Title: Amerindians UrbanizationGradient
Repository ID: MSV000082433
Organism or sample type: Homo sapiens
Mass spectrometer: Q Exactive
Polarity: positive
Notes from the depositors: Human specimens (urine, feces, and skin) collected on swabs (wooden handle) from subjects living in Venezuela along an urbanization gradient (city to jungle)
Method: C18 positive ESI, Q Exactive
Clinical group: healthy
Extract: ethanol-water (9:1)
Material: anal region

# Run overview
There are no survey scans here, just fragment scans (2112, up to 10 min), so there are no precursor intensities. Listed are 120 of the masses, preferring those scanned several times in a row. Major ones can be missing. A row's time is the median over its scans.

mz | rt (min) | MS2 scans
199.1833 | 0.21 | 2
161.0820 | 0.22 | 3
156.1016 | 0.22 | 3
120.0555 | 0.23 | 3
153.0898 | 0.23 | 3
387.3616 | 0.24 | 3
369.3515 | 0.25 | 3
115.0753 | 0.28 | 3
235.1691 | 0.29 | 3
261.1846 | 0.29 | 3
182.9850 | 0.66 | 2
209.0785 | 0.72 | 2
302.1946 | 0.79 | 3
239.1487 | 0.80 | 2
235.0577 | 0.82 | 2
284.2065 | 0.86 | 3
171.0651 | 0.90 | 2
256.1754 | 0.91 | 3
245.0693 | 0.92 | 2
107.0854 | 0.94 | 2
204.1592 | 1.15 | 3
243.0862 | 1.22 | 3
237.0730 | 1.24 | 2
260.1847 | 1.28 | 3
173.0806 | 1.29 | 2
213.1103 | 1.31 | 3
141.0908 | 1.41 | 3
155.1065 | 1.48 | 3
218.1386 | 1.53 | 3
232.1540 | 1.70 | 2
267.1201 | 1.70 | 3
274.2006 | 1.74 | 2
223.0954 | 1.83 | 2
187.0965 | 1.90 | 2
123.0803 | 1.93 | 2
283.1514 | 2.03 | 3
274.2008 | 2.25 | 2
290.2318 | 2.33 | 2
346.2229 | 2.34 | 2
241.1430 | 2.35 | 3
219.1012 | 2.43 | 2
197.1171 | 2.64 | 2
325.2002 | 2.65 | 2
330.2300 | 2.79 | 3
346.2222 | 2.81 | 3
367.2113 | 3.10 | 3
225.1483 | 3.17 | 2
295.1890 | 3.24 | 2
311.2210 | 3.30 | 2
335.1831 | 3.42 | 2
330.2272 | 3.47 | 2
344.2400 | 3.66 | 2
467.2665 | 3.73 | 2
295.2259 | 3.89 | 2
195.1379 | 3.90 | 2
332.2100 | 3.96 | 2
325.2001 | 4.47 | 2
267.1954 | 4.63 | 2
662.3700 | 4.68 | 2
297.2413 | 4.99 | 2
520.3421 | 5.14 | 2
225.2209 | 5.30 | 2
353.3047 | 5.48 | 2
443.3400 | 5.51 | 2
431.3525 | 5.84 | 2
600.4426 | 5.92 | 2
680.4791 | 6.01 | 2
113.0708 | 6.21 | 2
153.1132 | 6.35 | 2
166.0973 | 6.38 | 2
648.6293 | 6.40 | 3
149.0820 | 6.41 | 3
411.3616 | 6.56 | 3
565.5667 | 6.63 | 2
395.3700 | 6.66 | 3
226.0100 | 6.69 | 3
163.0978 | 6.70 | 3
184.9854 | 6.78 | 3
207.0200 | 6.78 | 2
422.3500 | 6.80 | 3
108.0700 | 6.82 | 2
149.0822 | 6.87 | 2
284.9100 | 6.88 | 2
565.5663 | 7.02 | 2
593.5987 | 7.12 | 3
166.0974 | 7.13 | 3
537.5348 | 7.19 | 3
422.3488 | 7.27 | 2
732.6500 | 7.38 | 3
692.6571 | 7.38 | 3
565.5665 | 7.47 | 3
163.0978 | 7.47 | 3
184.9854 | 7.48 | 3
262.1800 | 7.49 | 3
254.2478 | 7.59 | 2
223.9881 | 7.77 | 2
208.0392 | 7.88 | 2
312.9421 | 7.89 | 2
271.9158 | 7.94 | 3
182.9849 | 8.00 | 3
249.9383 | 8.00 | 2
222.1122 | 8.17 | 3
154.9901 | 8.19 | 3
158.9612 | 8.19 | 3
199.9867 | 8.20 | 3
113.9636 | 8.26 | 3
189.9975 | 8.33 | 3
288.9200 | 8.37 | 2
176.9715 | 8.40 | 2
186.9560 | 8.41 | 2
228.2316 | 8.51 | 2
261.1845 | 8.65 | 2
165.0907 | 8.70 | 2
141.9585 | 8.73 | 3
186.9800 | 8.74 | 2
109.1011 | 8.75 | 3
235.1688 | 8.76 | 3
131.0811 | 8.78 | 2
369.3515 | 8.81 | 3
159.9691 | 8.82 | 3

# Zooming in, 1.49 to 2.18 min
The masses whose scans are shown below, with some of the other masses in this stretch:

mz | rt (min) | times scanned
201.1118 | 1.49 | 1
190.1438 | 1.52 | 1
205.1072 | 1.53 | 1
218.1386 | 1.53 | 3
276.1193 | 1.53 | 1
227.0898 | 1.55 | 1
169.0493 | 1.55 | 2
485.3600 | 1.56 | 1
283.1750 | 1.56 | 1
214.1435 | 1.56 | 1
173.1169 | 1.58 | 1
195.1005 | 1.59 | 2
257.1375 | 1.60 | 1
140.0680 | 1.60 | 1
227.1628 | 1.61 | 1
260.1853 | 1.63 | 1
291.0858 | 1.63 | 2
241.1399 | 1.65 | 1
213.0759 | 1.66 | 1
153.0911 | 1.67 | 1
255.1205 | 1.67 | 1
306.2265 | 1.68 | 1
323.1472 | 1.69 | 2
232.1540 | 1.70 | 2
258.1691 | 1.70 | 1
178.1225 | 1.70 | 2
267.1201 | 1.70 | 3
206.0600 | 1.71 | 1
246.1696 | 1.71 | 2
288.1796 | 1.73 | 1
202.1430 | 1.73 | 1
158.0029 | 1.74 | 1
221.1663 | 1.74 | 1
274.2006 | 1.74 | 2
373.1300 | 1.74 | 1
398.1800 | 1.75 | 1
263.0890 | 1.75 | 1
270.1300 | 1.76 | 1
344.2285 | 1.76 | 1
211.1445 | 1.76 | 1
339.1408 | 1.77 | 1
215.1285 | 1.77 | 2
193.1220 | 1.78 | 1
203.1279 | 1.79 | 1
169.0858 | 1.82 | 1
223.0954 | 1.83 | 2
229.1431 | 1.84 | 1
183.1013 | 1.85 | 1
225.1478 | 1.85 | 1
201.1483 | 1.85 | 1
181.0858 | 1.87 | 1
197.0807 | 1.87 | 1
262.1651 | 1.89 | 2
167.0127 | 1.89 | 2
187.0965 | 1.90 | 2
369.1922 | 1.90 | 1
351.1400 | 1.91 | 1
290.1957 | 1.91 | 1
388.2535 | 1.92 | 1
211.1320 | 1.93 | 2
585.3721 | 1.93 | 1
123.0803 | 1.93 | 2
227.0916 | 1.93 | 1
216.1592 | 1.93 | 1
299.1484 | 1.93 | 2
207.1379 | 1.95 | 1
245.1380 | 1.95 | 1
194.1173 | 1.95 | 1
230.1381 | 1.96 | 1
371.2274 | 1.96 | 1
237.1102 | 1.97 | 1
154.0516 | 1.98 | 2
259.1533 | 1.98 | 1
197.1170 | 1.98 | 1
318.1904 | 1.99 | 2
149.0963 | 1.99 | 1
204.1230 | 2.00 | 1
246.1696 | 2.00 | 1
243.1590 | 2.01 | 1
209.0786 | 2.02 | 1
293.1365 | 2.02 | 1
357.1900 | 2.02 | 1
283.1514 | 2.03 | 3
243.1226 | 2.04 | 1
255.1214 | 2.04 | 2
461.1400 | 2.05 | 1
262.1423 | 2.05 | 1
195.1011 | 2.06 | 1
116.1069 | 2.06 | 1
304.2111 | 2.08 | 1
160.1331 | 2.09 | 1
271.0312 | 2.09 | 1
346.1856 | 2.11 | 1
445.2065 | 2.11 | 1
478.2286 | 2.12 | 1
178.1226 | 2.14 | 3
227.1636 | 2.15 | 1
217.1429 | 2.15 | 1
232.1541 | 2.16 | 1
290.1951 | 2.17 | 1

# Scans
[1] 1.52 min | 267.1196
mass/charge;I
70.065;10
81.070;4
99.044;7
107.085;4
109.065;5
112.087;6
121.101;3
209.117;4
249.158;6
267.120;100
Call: Fragments with one fitting formula: 107.085 C8H11+, 81.070 C6H9+, 70.065 C4H8N+.

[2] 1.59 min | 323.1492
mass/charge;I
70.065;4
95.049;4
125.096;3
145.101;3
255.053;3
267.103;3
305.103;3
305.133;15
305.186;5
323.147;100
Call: Fragments with one fitting formula: 145.101 C11H13+, 70.065 C4H8N+.

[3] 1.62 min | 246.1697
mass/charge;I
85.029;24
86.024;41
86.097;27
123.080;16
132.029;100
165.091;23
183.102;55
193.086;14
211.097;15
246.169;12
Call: Composition C12H24NO4+; not identified further.
Annotated peaks: 246.169 = precursor | 183.102 = C10H15O3+ | 165.091 = C10H13O2+ | 132.029 = C4H6NO4+ | 86.097 = C5H12N+ | 86.024 = C3H4NO2+ | 85.029 = C4H5O2+

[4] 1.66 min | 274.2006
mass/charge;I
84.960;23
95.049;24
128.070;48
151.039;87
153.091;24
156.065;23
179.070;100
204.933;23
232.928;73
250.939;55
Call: Tentative composition C14H28NO4+. A better scan would help confirm this. Some main peaks are unassigned, so the spectrum may be mixed.

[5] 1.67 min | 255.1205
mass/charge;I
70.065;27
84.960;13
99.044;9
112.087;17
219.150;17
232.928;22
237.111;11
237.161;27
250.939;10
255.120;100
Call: Losses from the precursor: H2O to 237.111. Fragments with one fitting formula: 70.065 C4H8N+.

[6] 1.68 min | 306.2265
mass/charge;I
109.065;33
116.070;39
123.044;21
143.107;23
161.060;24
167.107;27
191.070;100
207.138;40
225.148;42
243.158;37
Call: Tentative composition C15H32NO5+. A better scan would help confirm this.
Annotated peaks: 243.158 = C13H23O4+ | 225.148 = C13H21O3+ | 207.138 = C13H19O2+ | 167.107 = C10H15O2+ | 143.107 = C8H15O2+ | 123.044 = C7H7O2+ | 109.065 = C7H9O+

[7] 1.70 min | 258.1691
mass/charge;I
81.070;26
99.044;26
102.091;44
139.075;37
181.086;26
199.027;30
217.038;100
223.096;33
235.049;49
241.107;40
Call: Composition C13H24NO4+; not identified further.
Annotated peaks: 181.086 = C10H13O3+ | 139.075 = C8H11O2+ | 99.044 = C5H7O2+ | 81.070 = C6H9+

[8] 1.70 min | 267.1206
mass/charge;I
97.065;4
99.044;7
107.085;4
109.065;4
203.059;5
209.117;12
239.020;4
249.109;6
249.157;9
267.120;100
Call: Tentative composition C12H20NaO5+. A better scan would help confirm this.
Annotated peaks: 267.120 = precursor | 249.109 = C12H18NaO4+ (loss of H2O) | 209.117 = C12H17O3+ | 109.065 = C7H9O+ | 107.085 = C8H11+ | 99.044 = C5H7O2+ | 97.065 = C6H9O+

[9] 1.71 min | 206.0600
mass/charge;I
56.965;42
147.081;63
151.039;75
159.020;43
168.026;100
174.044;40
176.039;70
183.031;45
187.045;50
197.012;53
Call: Tentative composition C9H13NNaOS+. Another ion of the same compound would help confirm this. Some main peaks are unassigned, so the spectrum may be mixed.

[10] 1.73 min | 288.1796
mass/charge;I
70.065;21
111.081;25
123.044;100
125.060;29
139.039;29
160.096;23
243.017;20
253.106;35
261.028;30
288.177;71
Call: Fragments with one fitting formula: 70.065 C4H8N+.

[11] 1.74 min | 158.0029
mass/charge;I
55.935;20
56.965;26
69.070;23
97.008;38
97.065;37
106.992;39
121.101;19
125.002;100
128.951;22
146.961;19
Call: No annotation.

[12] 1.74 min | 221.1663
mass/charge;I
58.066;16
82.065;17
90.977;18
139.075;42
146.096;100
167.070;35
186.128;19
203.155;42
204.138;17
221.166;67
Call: Fragments with one fitting formula: 146.096 C10H12N+, 82.065 C5H8N+, 58.066 C3H8N+.

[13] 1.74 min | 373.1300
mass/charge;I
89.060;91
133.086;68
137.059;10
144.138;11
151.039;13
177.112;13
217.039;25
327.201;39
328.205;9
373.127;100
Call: Fragments with one fitting formula: 89.060 C4H9O2+.

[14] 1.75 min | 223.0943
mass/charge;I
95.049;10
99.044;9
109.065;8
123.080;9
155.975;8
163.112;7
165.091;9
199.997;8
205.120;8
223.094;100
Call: Ion C10H16NaO4+, likely [M+Na]+ of C10H16O4; structure open. A better scan would help confirm this.
Annotated peaks: 223.094 = precursor | 165.091 = C10H13O2+ | 109.065 = C7H9O+ | 99.044 = C5H7O2+ | 95.049 = C6H7O+

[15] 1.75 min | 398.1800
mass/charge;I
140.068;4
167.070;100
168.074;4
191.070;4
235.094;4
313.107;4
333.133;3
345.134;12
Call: Ion C19H28NO8+, likely [M+NH4]+ of C19H24O8; structure open.
Structure candidates for C19H24O8 [M+NH4]+, most likely first: 1,2-bis(4-hydroxy-3,5-dimethoxyphenyl)propane-1,3-diol, COc1cc(C(O)C(CO)c2cc(OC)c(O)c(OC)c2)cc(OC)c1O, p=0.15 | COc1cc(CO)ccc1OC(CO)C(O)c1cc(OC)c(O)c(OC)c1, p=0.04 | not listed, p=0.81
Annotated peaks: 345.134 = C19H21O6+ (loss of 2 H2O + NH3) | 191.070 = C11H11O3+ | 167.070 = C9H11O3+

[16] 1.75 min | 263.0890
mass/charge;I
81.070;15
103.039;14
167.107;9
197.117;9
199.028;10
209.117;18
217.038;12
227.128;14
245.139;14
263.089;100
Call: Fragments with one fitting formula: 103.039 C4H7O3+, 81.070 C6H9+.

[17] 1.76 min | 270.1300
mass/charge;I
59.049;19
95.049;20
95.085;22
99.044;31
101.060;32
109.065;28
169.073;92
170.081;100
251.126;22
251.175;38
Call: Fragments with one fitting formula: 101.060 C5H9O2+, 95.085 C7H11+, 59.049 C3H7O+.

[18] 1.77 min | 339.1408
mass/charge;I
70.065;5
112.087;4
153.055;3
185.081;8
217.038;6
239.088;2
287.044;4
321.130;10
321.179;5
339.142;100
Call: Losses from the precursor: H2O to 321.130. Fragments with one fitting formula: 153.055 C8H9O3+, 112.087 C5H10N3+, 70.065 C4H8N+. Ranked ion formulas (unconfirmed): C13H19N6O5+ 0.46.

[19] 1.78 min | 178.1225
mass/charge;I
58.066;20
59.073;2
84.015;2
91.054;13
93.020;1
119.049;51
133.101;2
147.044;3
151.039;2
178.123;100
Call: Composition C11H16NO+; not identified further.
Structure candidates for C11H16NO [M]+, most likely first: (2-formylphenyl)methyl-trimethylazanium, C[N+](C)(C)Cc1ccccc1C=O, p=0.16 | trimethyl(phenacyl)azanium, C[N+](C)(C)CC(=O)c1ccccc1, p=0.09 | (3-formylphenyl)methyl-trimethylazanium, C[N+](C)(C)Cc1cccc(C=O)c1, p=0.06 | not listed, p=0.69
Annotated peaks: 178.123 = precursor | 119.049 = C8H7O+ (loss of C3H9N) | 91.054 = C7H7+ (loss of C4H9NO) | 58.066 = C3H8N+

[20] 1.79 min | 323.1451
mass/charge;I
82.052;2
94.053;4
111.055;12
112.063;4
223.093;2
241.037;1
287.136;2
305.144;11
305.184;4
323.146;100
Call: Fragments with one fitting formula: 111.055 C5H7N2O+.

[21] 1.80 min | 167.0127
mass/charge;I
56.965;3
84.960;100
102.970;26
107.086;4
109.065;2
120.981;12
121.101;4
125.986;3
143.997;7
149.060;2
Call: Reads as inorganic or metal-containing ion.

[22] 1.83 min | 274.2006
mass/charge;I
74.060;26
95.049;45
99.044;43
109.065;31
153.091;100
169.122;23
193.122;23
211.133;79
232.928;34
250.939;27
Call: Tentative composition C14H28NO4+.
Annotated peaks: 211.133 = C12H19O3+ | 193.122 = C12H17O2+ | 169.122 = C10H17O2+ | 109.065 = C7H9O+ | 99.044 = C5H7O2+ | 95.049 = C6H7O+

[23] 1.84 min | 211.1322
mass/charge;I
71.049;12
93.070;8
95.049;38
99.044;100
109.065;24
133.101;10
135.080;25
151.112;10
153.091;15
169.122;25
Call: Composition C12H19O3+; not identified further.
Annotated peaks: 169.122 = C10H17O2+ (loss of C2H2O) | 153.091 = C9H13O2+ (loss of C3H6O) | 151.112 = C10H15O+ (loss of C2H4O2) | 135.080 = C9H11O+ (loss of C3H8O2) | 109.065 = C7H9O+ | 99.044 = C5H7O2+ | 95.049 = C6H7O+ | 93.070 = C7H9+ | 71.049 = C4H7O+

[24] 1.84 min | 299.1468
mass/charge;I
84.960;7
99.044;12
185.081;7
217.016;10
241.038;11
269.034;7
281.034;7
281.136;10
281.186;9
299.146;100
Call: Ion C13H24NaO6+, likely [M+Na]+ of C13H24O6; structure open. A better scan would help confirm this.
Annotated peaks: 299.146 = precursor | 281.136 = C13H22NaO5+ (loss of H2O) | 185.081 = C9H13O4+ | 99.044 = C5H7O2+

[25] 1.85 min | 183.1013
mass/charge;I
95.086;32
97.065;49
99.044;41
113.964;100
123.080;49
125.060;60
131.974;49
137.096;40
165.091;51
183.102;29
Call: Ion C10H15O3+, likely [M+H]+ of C10H14O3; structure open.
Annotated peaks: 183.102 = precursor | 165.091 = C10H13O2+ (loss of H2O) | 137.096 = C9H13O+ (loss of CH2O2) | 125.060 = C7H9O2+ (loss of C3H6O) | 99.044 = C5H7O2+ (loss of C5H8O) | 97.065 = C6H9O+ (loss of C4H6O2) | 95.086 = C7H11+ (loss of C3H4O3)

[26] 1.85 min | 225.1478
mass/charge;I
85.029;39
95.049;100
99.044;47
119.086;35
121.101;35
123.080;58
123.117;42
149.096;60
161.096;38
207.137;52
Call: Composition C13H21O3+; not identified further.
Annotated peaks: 161.096 = C11H13O+ | 149.096 = C10H13O+ (loss of C3H8O2) | 123.117 = C9H15+ | 119.086 = C9H11+ | 99.044 = C5H7O2+ | 95.049 = C6H7O+ | 85.029 = C4H5O2+

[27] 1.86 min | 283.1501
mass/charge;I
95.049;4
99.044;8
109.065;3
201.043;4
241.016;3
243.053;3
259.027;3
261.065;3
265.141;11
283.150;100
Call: Tentative composition C13H24NaO5+. A better scan would help confirm this.
Annotated peaks: 283.150 = precursor | 265.141 = C13H22NaO4+ (loss of H2O) | 109.065 = C7H9O+ | 99.044 = C5H7O2+ | 95.049 = C6H7O+

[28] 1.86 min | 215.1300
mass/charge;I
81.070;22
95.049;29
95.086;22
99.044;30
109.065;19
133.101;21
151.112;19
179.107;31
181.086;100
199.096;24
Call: Fragments with one fitting formula: 109.065 C7H9O+, 95.086 C7H11+, 81.070 C6H9+.

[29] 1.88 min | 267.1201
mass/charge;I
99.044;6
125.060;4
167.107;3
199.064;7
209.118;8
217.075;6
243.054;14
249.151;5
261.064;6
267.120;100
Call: Tentative composition C12H20NaO5+. A better scan would help confirm this.
Annotated peaks: 267.120 = precursor | 209.118 = C12H17O3+ | 167.107 = C10H15O2+ | 125.060 = C7H9O2+ | 99.044 = C5H7O2+

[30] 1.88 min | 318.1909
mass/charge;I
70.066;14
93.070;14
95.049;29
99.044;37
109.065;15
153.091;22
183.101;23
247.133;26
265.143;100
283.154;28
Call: Ion C15H28NO6+, likely [M+NH4]+ of C15H24O6; structure open.
Annotated peaks: 283.154 = C15H23O5+ (loss of H2O + NH3) | 265.143 = C15H21O4+ (loss of 2 H2O + NH3) | 247.133 = C15H19O3+ | 183.101 = C10H15O3+ | 153.091 = C9H13O2+ | 109.065 = C7H9O+ | 99.044 = C5H7O2+ | 95.049 = C6H7O+ | 93.070 = C7H9+

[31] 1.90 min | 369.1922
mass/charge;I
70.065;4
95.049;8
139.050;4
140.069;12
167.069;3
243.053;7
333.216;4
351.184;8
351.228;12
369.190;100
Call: Losses from the precursor: HCl to 333.216. Fragments with one fitting formula: 139.050 C6H7N2O2+, 70.065 C4H8N+.

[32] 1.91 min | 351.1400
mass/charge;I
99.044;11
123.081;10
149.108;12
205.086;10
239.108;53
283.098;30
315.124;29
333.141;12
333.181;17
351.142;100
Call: Unknown.

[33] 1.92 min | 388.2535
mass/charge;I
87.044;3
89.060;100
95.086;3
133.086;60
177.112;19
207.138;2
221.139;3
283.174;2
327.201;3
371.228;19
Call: Likely Octaethylene glycol, OCCOCCOCCOCCOCCOCCOCCOCCO (C16H34O9, [M+NH4]+). Class: Organooxygen compounds.
Structure candidates for C16H34O9 [M+NH4]+, most likely first: Octaethylene glycol, OCCOCCOCCOCCOCCOCCOCCOCCO, p=0.75 | not listed, p=0.25
Annotated peaks: 371.228 = C16H35O9+ (loss of NH3) | 177.112 = C8H17O4+ | 89.060 = C4H9O2+

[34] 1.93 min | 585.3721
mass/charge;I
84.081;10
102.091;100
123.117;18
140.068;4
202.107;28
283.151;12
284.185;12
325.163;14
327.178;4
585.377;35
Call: Tentative composition C30H53N2O9+.
Structure candidates for C30H52N2O9 [M+H]+, most likely first: CC1(C)CC(OC(=O)CCC(=O)OC2CC(C)(C)N(CCOC(=O)CCC(=O)O)C(C)(C)C2)CC(C)(C)N1CCO (in silico), p=0.10 | not listed, p=0.90
Annotated peaks: 585.377 = precursor | 325.163 = C17H25O6+ | 284.185 = C15H26NO4+ | 283.151 = C10H23N2O7+ | 202.107 = C9H16NO4+ | 123.117 = C9H15+ | 102.091 = C5H12NO+ | 84.081 = C5H10N+

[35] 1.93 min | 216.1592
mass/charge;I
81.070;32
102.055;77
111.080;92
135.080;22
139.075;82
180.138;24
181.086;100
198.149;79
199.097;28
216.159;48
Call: Composition C11H22NO3+; not identified further.
Annotated peaks: 216.159 = precursor | 198.149 = C11H20NO2+ (loss of H2O) | 180.138 = C11H18NO+ (loss of 2 H2O) | 139.075 = C8H11O2+ | 135.080 = C9H11O+ | 111.080 = C7H11O+ | 102.055 = C4H8NO2+ | 81.070 = C6H9+

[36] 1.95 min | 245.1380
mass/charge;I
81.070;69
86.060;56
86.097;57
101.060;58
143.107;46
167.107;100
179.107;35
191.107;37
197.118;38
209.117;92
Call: Losses from the precursor: 2 H2O to 209.117, 3 H2O to 191.107. Fragments with one fitting formula: 86.097 C5H12N+, 86.060 C4H8NO+, 81.070 C6H9+.

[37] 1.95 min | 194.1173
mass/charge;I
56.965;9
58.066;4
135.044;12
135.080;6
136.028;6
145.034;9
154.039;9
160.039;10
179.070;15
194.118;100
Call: Composition C11H16NO2+; not identified further. A better scan would help confirm this.

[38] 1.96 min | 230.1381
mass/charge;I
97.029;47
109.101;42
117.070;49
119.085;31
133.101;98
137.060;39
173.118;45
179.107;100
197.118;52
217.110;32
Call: Tentative composition C11H20NO4+.
Annotated peaks: 173.118 = C9H17O3+ (loss of C2H3NO) | 137.060 = C8H9O2+ | 119.085 = C9H11+ | 117.070 = C9H9+ | 109.101 = C8H13+ | 97.029 = C5H5O2+

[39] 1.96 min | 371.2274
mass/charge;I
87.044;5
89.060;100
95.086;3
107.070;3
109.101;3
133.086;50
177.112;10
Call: Comes out with scan 33, and together they fit one molecule, C16H34O9, as [M+NH4]+ there and [M+H]+ here. [M+H]+ of C16H34O9: Octaethylene glycol, OCCOCCOCCOCCOCCOCCOCCOCCO. Class: Organooxygen compounds.
Structure candidates for C16H34O9 [M+H]+, most likely first: Octaethylene glycol, OCCOCCOCCOCCOCCOCCOCCOCCO, p=0.92 | not listed, p=0.08
Annotated peaks: 177.112 = C8H17O4+ | 89.060 = C4H9O2+ | 87.044 = C4H7O2+

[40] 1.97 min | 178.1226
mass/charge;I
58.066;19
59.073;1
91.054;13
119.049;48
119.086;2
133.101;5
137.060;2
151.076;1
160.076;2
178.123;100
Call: Composition C11H16NO+; not identified further.
Structure candidates for C11H16NO [M]+, most likely first: (2-formylphenyl)methyl-trimethylazanium, C[N+](C)(C)Cc1ccccc1C=O, p=0.16 | trimethyl(phenacyl)azanium, C[N+](C)(C)CC(=O)c1ccccc1, p=0.09 | (3-formylphenyl)methyl-trimethylazanium, C[N+](C)(C)Cc1cccc(C=O)c1, p=0.06 | not listed, p=0.69
Annotated peaks: 178.123 = precursor | 119.086 = C9H11+ (loss of C2H5NO) | 119.049 = C8H7O+ (loss of C3H9N) | 91.054 = C7H7+ (loss of C4H9NO) | 58.066 = C3H8N+

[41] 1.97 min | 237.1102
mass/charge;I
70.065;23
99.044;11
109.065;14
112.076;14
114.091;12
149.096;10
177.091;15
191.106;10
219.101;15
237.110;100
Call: Losses from the precursor: H2O to 219.101, CH2O2 to 191.106. Fragments with one fitting formula: 109.065 C7H9O+, 70.065 C4H8N+.

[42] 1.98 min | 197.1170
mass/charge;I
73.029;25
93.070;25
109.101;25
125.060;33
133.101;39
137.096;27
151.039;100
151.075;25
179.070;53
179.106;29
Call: Losses from the precursor: H2O to 179.106, C2H6O to 151.075, C2H4O2 to 137.096. Fragments with one fitting formula: 109.101 C8H13+, 93.070 C7H9+, 73.029 C3H5O2+.

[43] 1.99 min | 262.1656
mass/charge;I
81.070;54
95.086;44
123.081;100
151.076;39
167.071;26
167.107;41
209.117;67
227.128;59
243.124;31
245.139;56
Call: Ion C12H24NO5+, likely [M+NH4]+ of C12H20O5; structure open.
Annotated peaks: 245.139 = C12H21O5+ (loss of NH3) | 227.128 = C12H19O4+ (loss of H2O + NH3) | 209.117 = C12H17O3+ (loss of 2 H2O + NH3) | 167.107 = C10H15O2+ | 167.071 = C9H11O3+ | 151.076 = C9H11O2+ | 95.086 = C7H11+ | 81.070 = C6H9+

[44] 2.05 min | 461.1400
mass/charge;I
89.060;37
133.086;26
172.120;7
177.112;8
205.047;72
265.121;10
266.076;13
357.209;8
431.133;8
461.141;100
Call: Tentative composition C21H26NaO10+. The call may need more than this one scan.
Annotated peaks: 461.141 = precursor | 431.133 = C20H24NaO9+ (loss of CH2O) | 266.076 = C11H15NaO6+• | 205.047 = C9H10NaO4+ | 177.112 = C8H17O4+ | 89.060 = C4H9O2+

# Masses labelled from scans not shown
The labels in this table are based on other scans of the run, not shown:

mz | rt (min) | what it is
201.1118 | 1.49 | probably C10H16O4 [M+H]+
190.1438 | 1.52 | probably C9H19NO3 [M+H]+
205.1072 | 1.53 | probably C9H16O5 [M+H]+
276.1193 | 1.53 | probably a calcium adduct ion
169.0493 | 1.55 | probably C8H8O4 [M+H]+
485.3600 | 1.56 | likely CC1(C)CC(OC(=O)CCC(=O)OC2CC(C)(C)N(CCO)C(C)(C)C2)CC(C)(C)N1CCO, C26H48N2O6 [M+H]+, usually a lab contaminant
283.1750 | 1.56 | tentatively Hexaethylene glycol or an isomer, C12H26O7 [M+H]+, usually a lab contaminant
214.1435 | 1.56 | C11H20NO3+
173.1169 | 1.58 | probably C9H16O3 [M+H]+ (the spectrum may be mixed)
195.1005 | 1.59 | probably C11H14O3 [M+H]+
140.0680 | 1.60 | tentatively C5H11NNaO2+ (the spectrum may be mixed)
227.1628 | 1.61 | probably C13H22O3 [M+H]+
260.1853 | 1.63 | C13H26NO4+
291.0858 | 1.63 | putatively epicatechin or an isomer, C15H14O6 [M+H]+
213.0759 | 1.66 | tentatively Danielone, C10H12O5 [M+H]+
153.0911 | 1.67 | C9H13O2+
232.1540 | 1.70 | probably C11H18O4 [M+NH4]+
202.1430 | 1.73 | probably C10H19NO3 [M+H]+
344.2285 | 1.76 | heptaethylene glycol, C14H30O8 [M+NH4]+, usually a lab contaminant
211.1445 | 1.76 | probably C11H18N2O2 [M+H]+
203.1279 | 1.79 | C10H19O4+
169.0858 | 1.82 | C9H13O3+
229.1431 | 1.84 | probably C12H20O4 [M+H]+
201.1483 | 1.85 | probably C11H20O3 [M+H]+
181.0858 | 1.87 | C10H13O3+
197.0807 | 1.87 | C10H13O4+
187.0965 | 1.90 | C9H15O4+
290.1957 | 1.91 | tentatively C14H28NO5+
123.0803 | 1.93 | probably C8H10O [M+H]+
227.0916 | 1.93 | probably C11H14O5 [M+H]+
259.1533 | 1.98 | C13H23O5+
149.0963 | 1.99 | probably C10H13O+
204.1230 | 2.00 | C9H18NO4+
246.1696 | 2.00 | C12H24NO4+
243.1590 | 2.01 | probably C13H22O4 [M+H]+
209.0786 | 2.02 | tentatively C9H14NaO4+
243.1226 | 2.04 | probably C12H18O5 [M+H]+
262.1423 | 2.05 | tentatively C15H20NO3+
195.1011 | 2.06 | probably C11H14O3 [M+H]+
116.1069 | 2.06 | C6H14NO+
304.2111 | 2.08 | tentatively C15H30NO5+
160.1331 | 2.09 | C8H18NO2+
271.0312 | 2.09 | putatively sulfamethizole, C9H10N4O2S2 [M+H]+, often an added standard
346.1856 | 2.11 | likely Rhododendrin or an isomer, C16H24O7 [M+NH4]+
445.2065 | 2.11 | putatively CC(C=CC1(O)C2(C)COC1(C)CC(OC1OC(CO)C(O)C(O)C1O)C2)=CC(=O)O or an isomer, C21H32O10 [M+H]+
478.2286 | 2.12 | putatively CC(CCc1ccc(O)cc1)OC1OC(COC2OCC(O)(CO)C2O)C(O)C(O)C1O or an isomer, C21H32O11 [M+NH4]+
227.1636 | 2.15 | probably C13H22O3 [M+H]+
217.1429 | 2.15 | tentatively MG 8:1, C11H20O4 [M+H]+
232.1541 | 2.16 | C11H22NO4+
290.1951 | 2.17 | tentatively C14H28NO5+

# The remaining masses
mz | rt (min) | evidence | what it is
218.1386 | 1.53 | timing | probably [M+NH4]+ of the molecule that gives 201.1118 (C10H16O4)
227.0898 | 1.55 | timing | probably [M+Na]+ of the molecule that gives 205.1072 (C9H16O5)
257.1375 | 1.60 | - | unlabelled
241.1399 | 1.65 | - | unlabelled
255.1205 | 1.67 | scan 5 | unlabelled
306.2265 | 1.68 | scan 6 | tentatively C15H32NO5+
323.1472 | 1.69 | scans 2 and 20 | unlabelled
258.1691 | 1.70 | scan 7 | C13H24NO4+
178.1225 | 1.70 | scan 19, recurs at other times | C11H16NO+ (perhaps background, or a peak's tail)
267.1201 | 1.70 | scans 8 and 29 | tentatively C12H20NaO5+
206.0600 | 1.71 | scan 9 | tentatively C9H13NNaOS+ (the spectrum may be mixed)
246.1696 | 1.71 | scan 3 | C12H24NO4+
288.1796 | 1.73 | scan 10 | unlabelled
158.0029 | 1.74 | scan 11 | unlabelled
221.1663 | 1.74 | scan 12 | unlabelled
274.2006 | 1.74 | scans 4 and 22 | tentatively C14H28NO4+ (the spectrum may be mixed)
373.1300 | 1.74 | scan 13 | unlabelled
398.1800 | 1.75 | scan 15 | probably C19H24O8 [M+NH4]+
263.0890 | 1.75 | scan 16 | unlabelled
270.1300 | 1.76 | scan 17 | unlabelled
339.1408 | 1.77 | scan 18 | unlabelled
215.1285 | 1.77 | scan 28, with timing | probably [M+H]+ of the molecule that gives 232.1540 (C11H18O4)
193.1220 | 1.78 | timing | probably [M+H-2H2O]+ of the molecule that gives 229.1431 (C12H20O4)
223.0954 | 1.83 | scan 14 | probably C10H16O4 [M+Na]+
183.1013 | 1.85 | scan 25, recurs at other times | probably C10H14O3 [M+H]+ (perhaps background, or a peak's tail)
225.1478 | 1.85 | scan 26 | C13H21O3+
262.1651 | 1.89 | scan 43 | probably C12H20O5 [M+NH4]+
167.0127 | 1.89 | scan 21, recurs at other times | probably an inorganic or metal-containing ion (perhaps background, or a peak's tail)
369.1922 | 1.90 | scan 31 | unlabelled
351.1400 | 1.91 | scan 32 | unlabelled
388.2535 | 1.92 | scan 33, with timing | probably [M+NH4]+ of the molecule that gives 371.2274 (Octaethylene glycol), usually a lab contaminant
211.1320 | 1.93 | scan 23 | C12H19O3+
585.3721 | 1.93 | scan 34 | tentatively C30H53N2O9+
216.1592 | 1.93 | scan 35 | C11H22NO3+
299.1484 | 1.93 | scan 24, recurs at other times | probably C13H24O6 [M+Na]+ (perhaps background, or a peak's tail)
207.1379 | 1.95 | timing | probably [M+H-2H2O]+ of the molecule that gives 243.1590 (C13H22O4)
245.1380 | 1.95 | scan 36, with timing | probably [M+H]+ of the molecule that gives 262.1651 (C12H20O5)
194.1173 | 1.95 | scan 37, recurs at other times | probably C11H16NO2+ (perhaps background, or a peak's tail)
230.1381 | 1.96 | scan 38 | tentatively C11H20NO4+
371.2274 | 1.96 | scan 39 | Octaethylene glycol, C16H34O9 [M+H]+, usually a lab contaminant
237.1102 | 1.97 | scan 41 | unlabelled
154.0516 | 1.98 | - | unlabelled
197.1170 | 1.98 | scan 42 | unlabelled
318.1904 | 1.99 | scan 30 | probably C15H24O6 [M+NH4]+
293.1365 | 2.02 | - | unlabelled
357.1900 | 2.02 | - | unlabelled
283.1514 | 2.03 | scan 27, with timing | tentatively C13H24NaO5+, though it may just be [M+H-H2O]+ of the molecule that gives 318.1904 (C15H24O6)
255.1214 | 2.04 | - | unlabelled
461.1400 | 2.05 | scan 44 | tentatively C21H26NaO10+
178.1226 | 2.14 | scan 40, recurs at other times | C11H16NO+ (perhaps background, or a peak's tail)

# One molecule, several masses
- At 1.49 min, 2 masses probably come from one molecule, C10H16O4: 201.1118 [M+H]+ and 218.1386 [M+NH4]+.
- At 1.53 min, 2 masses probably come from one molecule, C9H16O5: 205.1072 [M+H]+ and 227.0898 [M+Na]+.
- At 1.70 min, 2 masses probably come from one molecule, C11H18O4: 232.1540 [M+NH4]+ and 215.1285 [M+H]+.
- At 1.84 min, 2 masses probably come from one molecule, C12H20O4: 229.1431 [M+H]+ and 193.1220 [M+H-2H2O]+.
- At 1.89 min, 2 masses probably come from one molecule, C12H20O5: 262.1651 [M+NH4]+ and 245.1380 [M+H]+.
- At 1.96 min, 2 masses probably come from one molecule, Octaethylene glycol (C16H34O9), usually a lab contaminant: 371.2274 [M+H]+ and 388.2535 [M+NH4]+.
- At 2.01 min, 2 masses probably come from one molecule, C13H22O4: 243.1590 [M+H]+ and 207.1379 [M+H-2H2O]+.